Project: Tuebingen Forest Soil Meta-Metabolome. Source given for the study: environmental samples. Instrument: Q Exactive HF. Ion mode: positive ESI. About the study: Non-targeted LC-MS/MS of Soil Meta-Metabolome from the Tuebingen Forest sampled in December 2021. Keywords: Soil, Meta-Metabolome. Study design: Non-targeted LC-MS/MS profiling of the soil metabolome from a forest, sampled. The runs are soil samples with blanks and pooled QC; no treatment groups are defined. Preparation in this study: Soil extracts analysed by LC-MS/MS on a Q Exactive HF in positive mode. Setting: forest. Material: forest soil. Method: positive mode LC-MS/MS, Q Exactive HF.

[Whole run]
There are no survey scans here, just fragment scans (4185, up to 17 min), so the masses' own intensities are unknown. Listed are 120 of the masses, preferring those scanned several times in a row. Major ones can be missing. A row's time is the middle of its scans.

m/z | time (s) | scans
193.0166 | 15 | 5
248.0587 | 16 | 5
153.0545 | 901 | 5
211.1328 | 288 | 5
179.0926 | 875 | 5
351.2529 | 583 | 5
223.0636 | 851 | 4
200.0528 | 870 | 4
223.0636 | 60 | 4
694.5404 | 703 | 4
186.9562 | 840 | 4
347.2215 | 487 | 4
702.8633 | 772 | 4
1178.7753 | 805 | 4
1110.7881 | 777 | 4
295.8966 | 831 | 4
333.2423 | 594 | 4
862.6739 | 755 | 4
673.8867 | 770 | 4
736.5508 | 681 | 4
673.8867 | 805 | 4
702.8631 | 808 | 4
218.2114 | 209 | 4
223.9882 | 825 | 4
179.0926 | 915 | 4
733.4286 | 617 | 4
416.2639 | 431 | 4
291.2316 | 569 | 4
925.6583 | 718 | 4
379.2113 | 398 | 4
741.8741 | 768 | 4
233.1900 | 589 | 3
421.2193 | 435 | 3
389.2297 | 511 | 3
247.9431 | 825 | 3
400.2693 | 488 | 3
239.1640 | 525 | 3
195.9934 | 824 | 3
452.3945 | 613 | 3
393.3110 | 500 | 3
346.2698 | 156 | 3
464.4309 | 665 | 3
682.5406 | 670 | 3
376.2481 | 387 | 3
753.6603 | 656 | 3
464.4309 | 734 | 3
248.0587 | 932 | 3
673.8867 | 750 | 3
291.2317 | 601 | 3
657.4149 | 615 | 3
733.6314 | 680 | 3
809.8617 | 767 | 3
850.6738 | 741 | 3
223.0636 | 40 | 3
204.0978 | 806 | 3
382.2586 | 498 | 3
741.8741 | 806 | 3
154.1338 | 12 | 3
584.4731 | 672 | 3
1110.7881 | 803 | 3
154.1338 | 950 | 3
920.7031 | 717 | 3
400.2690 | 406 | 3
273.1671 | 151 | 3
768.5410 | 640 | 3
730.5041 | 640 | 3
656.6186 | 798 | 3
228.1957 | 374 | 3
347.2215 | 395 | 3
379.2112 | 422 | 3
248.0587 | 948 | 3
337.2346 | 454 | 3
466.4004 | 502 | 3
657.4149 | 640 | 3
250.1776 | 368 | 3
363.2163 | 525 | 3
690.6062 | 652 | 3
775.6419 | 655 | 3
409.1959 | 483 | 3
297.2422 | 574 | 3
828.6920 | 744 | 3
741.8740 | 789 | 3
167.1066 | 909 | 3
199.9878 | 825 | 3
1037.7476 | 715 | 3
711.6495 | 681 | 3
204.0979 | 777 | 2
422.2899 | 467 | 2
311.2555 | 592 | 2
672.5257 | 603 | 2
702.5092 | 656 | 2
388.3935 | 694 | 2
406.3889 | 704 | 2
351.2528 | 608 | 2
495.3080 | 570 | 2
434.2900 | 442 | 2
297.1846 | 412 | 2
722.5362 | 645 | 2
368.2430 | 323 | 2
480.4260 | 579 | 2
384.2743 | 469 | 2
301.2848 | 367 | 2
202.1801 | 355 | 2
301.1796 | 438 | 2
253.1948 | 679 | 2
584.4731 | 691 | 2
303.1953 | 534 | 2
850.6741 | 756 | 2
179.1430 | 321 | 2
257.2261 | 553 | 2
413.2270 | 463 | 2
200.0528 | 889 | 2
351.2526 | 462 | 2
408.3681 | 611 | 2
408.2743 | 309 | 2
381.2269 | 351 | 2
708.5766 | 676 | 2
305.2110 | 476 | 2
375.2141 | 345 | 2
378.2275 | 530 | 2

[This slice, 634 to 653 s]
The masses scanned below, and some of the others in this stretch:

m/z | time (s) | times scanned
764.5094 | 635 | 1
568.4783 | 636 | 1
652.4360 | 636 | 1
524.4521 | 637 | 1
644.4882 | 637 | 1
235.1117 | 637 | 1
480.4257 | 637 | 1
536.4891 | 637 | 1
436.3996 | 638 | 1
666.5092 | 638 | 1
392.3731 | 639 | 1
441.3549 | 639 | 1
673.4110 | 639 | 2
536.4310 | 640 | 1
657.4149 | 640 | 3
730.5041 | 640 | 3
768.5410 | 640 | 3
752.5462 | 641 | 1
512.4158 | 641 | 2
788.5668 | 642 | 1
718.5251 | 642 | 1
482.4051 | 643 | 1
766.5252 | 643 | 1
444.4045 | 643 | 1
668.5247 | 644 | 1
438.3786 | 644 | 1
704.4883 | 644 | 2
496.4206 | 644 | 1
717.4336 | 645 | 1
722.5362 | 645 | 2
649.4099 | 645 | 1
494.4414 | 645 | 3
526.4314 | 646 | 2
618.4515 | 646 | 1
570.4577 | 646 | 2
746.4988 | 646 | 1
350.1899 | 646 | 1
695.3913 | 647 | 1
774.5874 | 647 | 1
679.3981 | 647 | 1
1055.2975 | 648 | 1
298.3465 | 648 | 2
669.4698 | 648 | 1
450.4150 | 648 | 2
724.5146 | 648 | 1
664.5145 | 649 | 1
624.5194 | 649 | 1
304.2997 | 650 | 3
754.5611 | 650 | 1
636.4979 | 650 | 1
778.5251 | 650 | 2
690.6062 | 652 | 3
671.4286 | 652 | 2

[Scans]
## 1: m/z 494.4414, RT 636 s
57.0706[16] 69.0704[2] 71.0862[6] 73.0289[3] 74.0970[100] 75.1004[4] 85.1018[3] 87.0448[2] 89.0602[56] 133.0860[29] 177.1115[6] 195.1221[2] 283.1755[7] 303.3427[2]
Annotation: Best ion formula, uncertain: C27H60NO6+.
Assigned peaks:
  71.0862: C5H11+
  57.0706: C4H9+

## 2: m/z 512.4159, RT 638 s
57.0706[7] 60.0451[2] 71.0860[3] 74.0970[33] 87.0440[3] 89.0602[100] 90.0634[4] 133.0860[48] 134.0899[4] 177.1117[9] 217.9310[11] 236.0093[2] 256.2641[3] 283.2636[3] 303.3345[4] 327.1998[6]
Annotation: Best ion formula, uncertain: C26H58NO8+.
Assigned peaks:
  177.1117: C8H17O4+
  89.0602: C4H9O2+
  57.0706: C4H9+

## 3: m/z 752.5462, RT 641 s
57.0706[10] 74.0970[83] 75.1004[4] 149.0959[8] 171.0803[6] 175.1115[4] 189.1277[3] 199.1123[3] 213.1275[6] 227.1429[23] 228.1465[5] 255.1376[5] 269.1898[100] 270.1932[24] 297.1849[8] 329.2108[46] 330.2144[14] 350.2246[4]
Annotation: Low-mass fragments fit 171.0803 C12H11O+, 149.0959 C10H13O+. Formula: undetermined. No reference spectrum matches.

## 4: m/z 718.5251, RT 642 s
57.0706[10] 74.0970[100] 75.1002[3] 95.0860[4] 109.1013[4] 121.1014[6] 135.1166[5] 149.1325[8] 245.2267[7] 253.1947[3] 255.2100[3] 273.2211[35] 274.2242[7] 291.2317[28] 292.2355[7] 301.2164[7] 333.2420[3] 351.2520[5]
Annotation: Low-mass fragments fit 149.1325 C11H17+. Formula: undetermined. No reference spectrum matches.

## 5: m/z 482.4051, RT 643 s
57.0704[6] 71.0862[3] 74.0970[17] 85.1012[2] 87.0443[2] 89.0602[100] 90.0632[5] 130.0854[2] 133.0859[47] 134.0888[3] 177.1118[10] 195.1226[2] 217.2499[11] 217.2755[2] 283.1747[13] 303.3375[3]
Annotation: Ion C25H56NO7+, likely [M+NH4]+ of C25H52O7; structure open.
Chance of each structure for C25H52O7 [M+NH4]+:
  CCCCCCCCCCCCCOCCOCCOCCOCCOCCOCCO (0.21)
  CCCCCCCCCCCC(C)OCCOCCOCCOCCOCCOCCO (in silico) (0.12)
  CC(C)CCCCCCCCCCOCCOCCOCCOCCOCCOCCO (0.03)
  not listed (0.64)
Assigned peaks:
  283.1747: C12H27O7+ (C13H29N lost)
  57.0704: C4H9+

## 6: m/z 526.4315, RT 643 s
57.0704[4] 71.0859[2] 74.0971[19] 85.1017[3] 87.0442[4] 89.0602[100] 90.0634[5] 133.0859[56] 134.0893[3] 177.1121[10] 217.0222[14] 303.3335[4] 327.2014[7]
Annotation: Best ion formula, uncertain: C27H60NO8+.
Chance of each structure for C27H56O8 [M+NH4]+:
  CCCCCCCCCCCCCOCCOCCOCCOCCOCCOCCOCCO (0.24)
  CC(C)CCCCCCCCCCOCCOCCOCCOCCOCCOCCOCCO (0.03)
  CCCCCCCCCCCC(C)OCCOCCOCCOCCOCCOCCOCCO (in silico) (0.03)
  not listed (0.70)
Assigned peaks:
  327.2014: C14H31O8+ (C13H29N lost)

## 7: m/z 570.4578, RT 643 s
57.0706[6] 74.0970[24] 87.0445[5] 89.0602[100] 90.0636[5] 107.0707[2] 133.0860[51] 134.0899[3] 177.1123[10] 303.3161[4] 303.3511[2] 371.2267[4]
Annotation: Best ion formula, uncertain: C29H64NO9+.
Assigned peaks:
  177.1123: C8H17O4+
  89.0602: C4H9O2+
  87.0445: C4H7O2+
  57.0706: C4H9+

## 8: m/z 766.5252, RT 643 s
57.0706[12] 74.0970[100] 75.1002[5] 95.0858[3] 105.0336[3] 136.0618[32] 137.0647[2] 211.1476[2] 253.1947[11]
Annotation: Low-mass fragments fit 136.0618 C5H6N5+, 74.0970 C4H12N+. Formula: undetermined. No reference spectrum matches.

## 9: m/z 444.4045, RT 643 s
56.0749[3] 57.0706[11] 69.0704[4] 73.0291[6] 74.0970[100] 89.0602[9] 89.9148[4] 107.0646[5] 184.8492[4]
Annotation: Best ion formula, uncertain: C26H54NO4+.
Assigned peaks:
  74.0970: C4H12N+
  73.0291: C3H5O2+
  69.0704: C5H9+
  57.0706: C4H9+

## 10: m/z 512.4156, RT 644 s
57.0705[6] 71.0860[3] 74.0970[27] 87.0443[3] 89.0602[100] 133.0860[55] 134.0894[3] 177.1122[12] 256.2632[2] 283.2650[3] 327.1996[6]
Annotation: Ion formula C26H58NO8+; adduct and structure open.
Assigned peaks:
  177.1122: C8H17O4+
  89.0602: C4H9O2+
  57.0705: C4H9+

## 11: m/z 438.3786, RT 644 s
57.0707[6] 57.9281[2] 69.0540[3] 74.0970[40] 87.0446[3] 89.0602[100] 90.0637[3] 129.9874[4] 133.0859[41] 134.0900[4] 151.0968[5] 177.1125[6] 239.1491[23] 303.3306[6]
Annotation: Ion formula C23H52NO6+; adduct and structure open.
Assigned peaks:
  239.1491: C10H23O6+ (C13H29N lost)
  151.0968: C6H15O4+
  57.0707: C4H9+

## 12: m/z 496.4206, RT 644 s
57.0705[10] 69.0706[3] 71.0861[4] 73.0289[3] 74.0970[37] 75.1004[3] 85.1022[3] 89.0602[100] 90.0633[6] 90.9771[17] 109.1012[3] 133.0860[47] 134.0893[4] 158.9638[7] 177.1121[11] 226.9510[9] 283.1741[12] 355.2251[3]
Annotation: Ion formula C26H58NO7+; adduct and structure open. Class: Organooxygen compounds.
Assigned peaks:
  71.0861: C5H11+
  57.0705: C4H9+

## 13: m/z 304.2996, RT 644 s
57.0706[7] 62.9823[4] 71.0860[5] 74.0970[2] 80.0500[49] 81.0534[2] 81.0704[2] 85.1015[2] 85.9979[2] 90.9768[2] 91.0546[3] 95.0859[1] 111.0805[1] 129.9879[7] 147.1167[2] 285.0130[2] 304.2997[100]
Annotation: Cetylpyridinium, CCCCCCCCCCCCCCCC[n+]1ccccc1 or a close isomer (C21H38N, [M]+). Class: Pyridines and derivatives.
Assigned peaks:
  304.2997: C21H38N+ precursor
  147.1167: C11H15+ (C10H23N lost)
  91.0546: C7H7+
  85.1015: C6H13+
  81.0704: C6H9+
  80.0500: C5H6N+
  71.0860: C5H11+
  57.0706: C4H9+

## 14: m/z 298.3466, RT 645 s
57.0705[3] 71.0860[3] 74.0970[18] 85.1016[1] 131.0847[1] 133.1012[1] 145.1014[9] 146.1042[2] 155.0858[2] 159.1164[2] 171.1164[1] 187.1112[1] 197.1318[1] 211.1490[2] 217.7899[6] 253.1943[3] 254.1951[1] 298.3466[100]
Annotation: Ion formula C20H44N+; adduct and structure open.
Assigned peaks:
  298.3466: C20H44N+ precursor
  85.1016: C6H13+
  74.0970: C4H12N+
  71.0860: C5H11+
  57.0705: C4H9+

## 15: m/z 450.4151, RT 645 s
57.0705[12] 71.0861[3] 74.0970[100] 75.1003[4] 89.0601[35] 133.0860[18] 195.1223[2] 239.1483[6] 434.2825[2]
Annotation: Best ion formula, uncertain: C25H56NO5+.
Assigned peaks:
  57.0705: C4H9+

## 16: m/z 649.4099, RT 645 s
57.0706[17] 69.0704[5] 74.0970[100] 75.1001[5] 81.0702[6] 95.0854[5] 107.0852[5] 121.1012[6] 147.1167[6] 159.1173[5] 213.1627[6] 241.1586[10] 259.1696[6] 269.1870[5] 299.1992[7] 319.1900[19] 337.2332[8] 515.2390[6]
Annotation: Low-mass fragments fit 159.1173 C12H15+, 147.1167 C11H15+, 107.0852 C8H11+, 81.0702 C6H9+, 69.0704 C5H9+. Formula: undetermined. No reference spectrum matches.

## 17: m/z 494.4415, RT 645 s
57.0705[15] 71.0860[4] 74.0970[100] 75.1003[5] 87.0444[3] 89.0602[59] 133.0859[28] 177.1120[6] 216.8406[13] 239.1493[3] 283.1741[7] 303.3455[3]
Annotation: Best ion formula, uncertain: C27H60NO6+.
Assigned peaks:
  71.0860: C5H11+
  57.0705: C4H9+

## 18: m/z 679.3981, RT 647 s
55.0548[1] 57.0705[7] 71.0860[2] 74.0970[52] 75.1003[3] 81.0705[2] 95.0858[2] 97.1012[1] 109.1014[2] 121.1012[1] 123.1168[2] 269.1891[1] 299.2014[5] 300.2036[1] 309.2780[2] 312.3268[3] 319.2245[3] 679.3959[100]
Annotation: Ion formula C42H56NaO6+; adduct and structure open. This ion alone may not settle the call.

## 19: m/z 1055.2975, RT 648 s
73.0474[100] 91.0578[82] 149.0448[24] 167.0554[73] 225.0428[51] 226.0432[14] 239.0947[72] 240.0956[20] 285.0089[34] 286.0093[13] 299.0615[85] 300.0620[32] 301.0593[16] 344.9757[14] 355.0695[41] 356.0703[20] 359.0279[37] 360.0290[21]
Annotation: Reads as siloxane background ion.

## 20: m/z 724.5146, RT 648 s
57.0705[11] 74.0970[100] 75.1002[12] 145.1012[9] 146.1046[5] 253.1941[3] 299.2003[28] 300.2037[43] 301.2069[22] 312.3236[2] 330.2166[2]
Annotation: Low-mass fragments fit 145.1012 C11H13+, 74.0970 C4H12N+. Formula: undetermined. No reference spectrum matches.

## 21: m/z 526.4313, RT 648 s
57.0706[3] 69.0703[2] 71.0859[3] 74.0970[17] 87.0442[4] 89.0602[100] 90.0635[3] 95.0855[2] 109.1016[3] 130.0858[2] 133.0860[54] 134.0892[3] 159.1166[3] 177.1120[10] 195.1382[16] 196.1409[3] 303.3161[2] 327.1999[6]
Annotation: Best ion formula, uncertain: C27H60NO8+.
Chance of each structure for C27H56O8 [M+NH4]+:
  CCCCCCCCCCCCCOCCOCCOCCOCCOCCOCCOCCO (0.24)
  CC(C)CCCCCCCCCCOCCOCCOCCOCCOCCOCCOCCO (0.03)
  CCCCCCCCCCCC(C)OCCOCCOCCOCCOCCOCCOCCO (in silico) (0.03)
  not listed (0.70)
Assigned peaks:
  195.1382: C12H19O2+

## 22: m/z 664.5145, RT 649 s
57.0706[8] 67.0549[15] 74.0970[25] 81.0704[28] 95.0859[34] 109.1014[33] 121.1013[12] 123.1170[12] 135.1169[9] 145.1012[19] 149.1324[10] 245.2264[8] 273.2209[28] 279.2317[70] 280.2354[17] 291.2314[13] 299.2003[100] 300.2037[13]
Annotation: Best ion formula, uncertain: C39H70NO7+. This ion alone may not settle the call.
Assigned peaks:
  299.2003: C20H27O2+
  291.2314: C19H31O2+
  279.2317: C18H31O2+
  273.2209: C19H29O+
  245.2264: C18H29+
  149.1324: C11H17+
  145.1012: C11H13+
  135.1169: C10H15+
  123.1170: C9H15+
  109.1014: C8H13+
  95.0859: C7H11+
  81.0704: C6H9+
  74.0970: C4H12N+
  67.0549: C5H7+
  57.0706: C4H9+

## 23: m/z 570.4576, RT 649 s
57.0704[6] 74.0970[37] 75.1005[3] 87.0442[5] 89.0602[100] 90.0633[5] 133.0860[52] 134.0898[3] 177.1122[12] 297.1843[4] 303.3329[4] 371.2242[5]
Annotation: Best ion formula, uncertain: C29H64NO9+.
Assigned peaks:
  177.1122: C8H17O4+
  89.0602: C4H9O2+
  87.0442: C4H7O2+
  57.0704: C4H9+

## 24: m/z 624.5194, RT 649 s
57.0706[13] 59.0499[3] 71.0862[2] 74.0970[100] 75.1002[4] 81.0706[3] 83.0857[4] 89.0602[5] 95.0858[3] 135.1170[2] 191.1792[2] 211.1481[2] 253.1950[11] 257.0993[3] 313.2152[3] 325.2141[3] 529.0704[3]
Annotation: Best ion formula, uncertain: C37H70NO6+.
Assigned peaks:
  253.1950: C19H25+
  57.0706: C4H9+

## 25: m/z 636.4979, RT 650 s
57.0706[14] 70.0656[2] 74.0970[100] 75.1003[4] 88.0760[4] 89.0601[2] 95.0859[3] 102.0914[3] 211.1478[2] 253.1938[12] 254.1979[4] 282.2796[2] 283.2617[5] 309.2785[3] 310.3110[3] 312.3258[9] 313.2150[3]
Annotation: Best ion formula, uncertain: C41H66NO4+.
Assigned peaks:
  312.3258: C20H42NO+
  57.0706: C4H9+

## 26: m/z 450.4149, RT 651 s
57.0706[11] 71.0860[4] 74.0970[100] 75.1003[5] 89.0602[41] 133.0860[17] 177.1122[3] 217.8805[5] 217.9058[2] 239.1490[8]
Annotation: Best ion formula, uncertain: C25H56NO5+.
Assigned peaks:
  57.0706: C4H9+

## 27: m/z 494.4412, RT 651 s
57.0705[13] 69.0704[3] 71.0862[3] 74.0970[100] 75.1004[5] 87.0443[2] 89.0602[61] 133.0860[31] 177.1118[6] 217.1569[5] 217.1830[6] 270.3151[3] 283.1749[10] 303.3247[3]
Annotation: Best ion formula, uncertain: C27H60NO6+.
Assigned peaks:
  57.0705: C4H9+

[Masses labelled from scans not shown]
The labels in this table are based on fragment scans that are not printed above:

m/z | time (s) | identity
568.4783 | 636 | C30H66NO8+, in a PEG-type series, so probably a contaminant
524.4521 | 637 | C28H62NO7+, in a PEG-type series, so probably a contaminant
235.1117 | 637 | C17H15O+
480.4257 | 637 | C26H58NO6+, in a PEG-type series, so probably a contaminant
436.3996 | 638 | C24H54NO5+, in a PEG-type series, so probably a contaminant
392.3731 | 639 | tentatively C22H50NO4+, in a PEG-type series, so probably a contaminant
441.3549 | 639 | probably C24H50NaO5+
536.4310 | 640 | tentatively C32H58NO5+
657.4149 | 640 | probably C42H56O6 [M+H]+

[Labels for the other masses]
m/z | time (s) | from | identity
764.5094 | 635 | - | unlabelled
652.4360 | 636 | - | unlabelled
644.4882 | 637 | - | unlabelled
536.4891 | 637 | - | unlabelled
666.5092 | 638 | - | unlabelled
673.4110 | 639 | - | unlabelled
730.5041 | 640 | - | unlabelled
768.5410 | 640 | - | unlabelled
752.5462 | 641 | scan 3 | unlabelled
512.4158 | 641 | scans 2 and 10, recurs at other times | tentatively C26H58NO8+ (perhaps background, or a peak's tail)
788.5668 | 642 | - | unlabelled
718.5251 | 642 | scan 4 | unlabelled
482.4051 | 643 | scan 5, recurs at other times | probably C25H52O7 [M+NH4]+ (perhaps background, or a peak's tail)
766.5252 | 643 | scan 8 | unlabelled
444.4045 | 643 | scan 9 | tentatively C26H54NO4+
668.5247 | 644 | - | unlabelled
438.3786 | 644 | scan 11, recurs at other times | C23H52NO6+ (perhaps background, or a peak's tail)
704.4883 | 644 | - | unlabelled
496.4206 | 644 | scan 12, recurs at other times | C26H58NO7+ (perhaps background, or a peak's tail)
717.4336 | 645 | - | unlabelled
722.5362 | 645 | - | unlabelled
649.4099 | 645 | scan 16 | unlabelled
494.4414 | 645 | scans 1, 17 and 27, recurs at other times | tentatively C27H60NO6+ (perhaps background, or a peak's tail)
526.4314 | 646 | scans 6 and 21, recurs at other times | tentatively C27H60NO8+ (perhaps background, or a peak's tail)
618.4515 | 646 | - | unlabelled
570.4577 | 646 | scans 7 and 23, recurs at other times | tentatively C29H64NO9+ (perhaps background, or a peak's tail)
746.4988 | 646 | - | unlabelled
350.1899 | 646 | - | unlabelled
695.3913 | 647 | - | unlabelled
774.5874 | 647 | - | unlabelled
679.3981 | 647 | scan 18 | probably C42H56NaO6+
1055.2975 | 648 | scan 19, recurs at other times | probably a siloxane background ion (perhaps background, or a peak's tail)
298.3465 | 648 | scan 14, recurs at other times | C20H44N+ (perhaps background, or a peak's tail)
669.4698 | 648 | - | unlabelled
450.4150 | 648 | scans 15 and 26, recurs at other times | tentatively C25H56NO5+ (perhaps background, or a peak's tail)
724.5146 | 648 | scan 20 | unlabelled
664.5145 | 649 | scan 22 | tentatively C39H70NO7+
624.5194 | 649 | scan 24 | tentatively C37H70NO6+
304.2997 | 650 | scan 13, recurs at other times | Cetylpyridinium or an isomer, C21H38N [M]+, usually a lab contaminant (perhaps background, or a peak's tail)
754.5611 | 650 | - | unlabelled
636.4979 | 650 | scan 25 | tentatively C41H66NO4+
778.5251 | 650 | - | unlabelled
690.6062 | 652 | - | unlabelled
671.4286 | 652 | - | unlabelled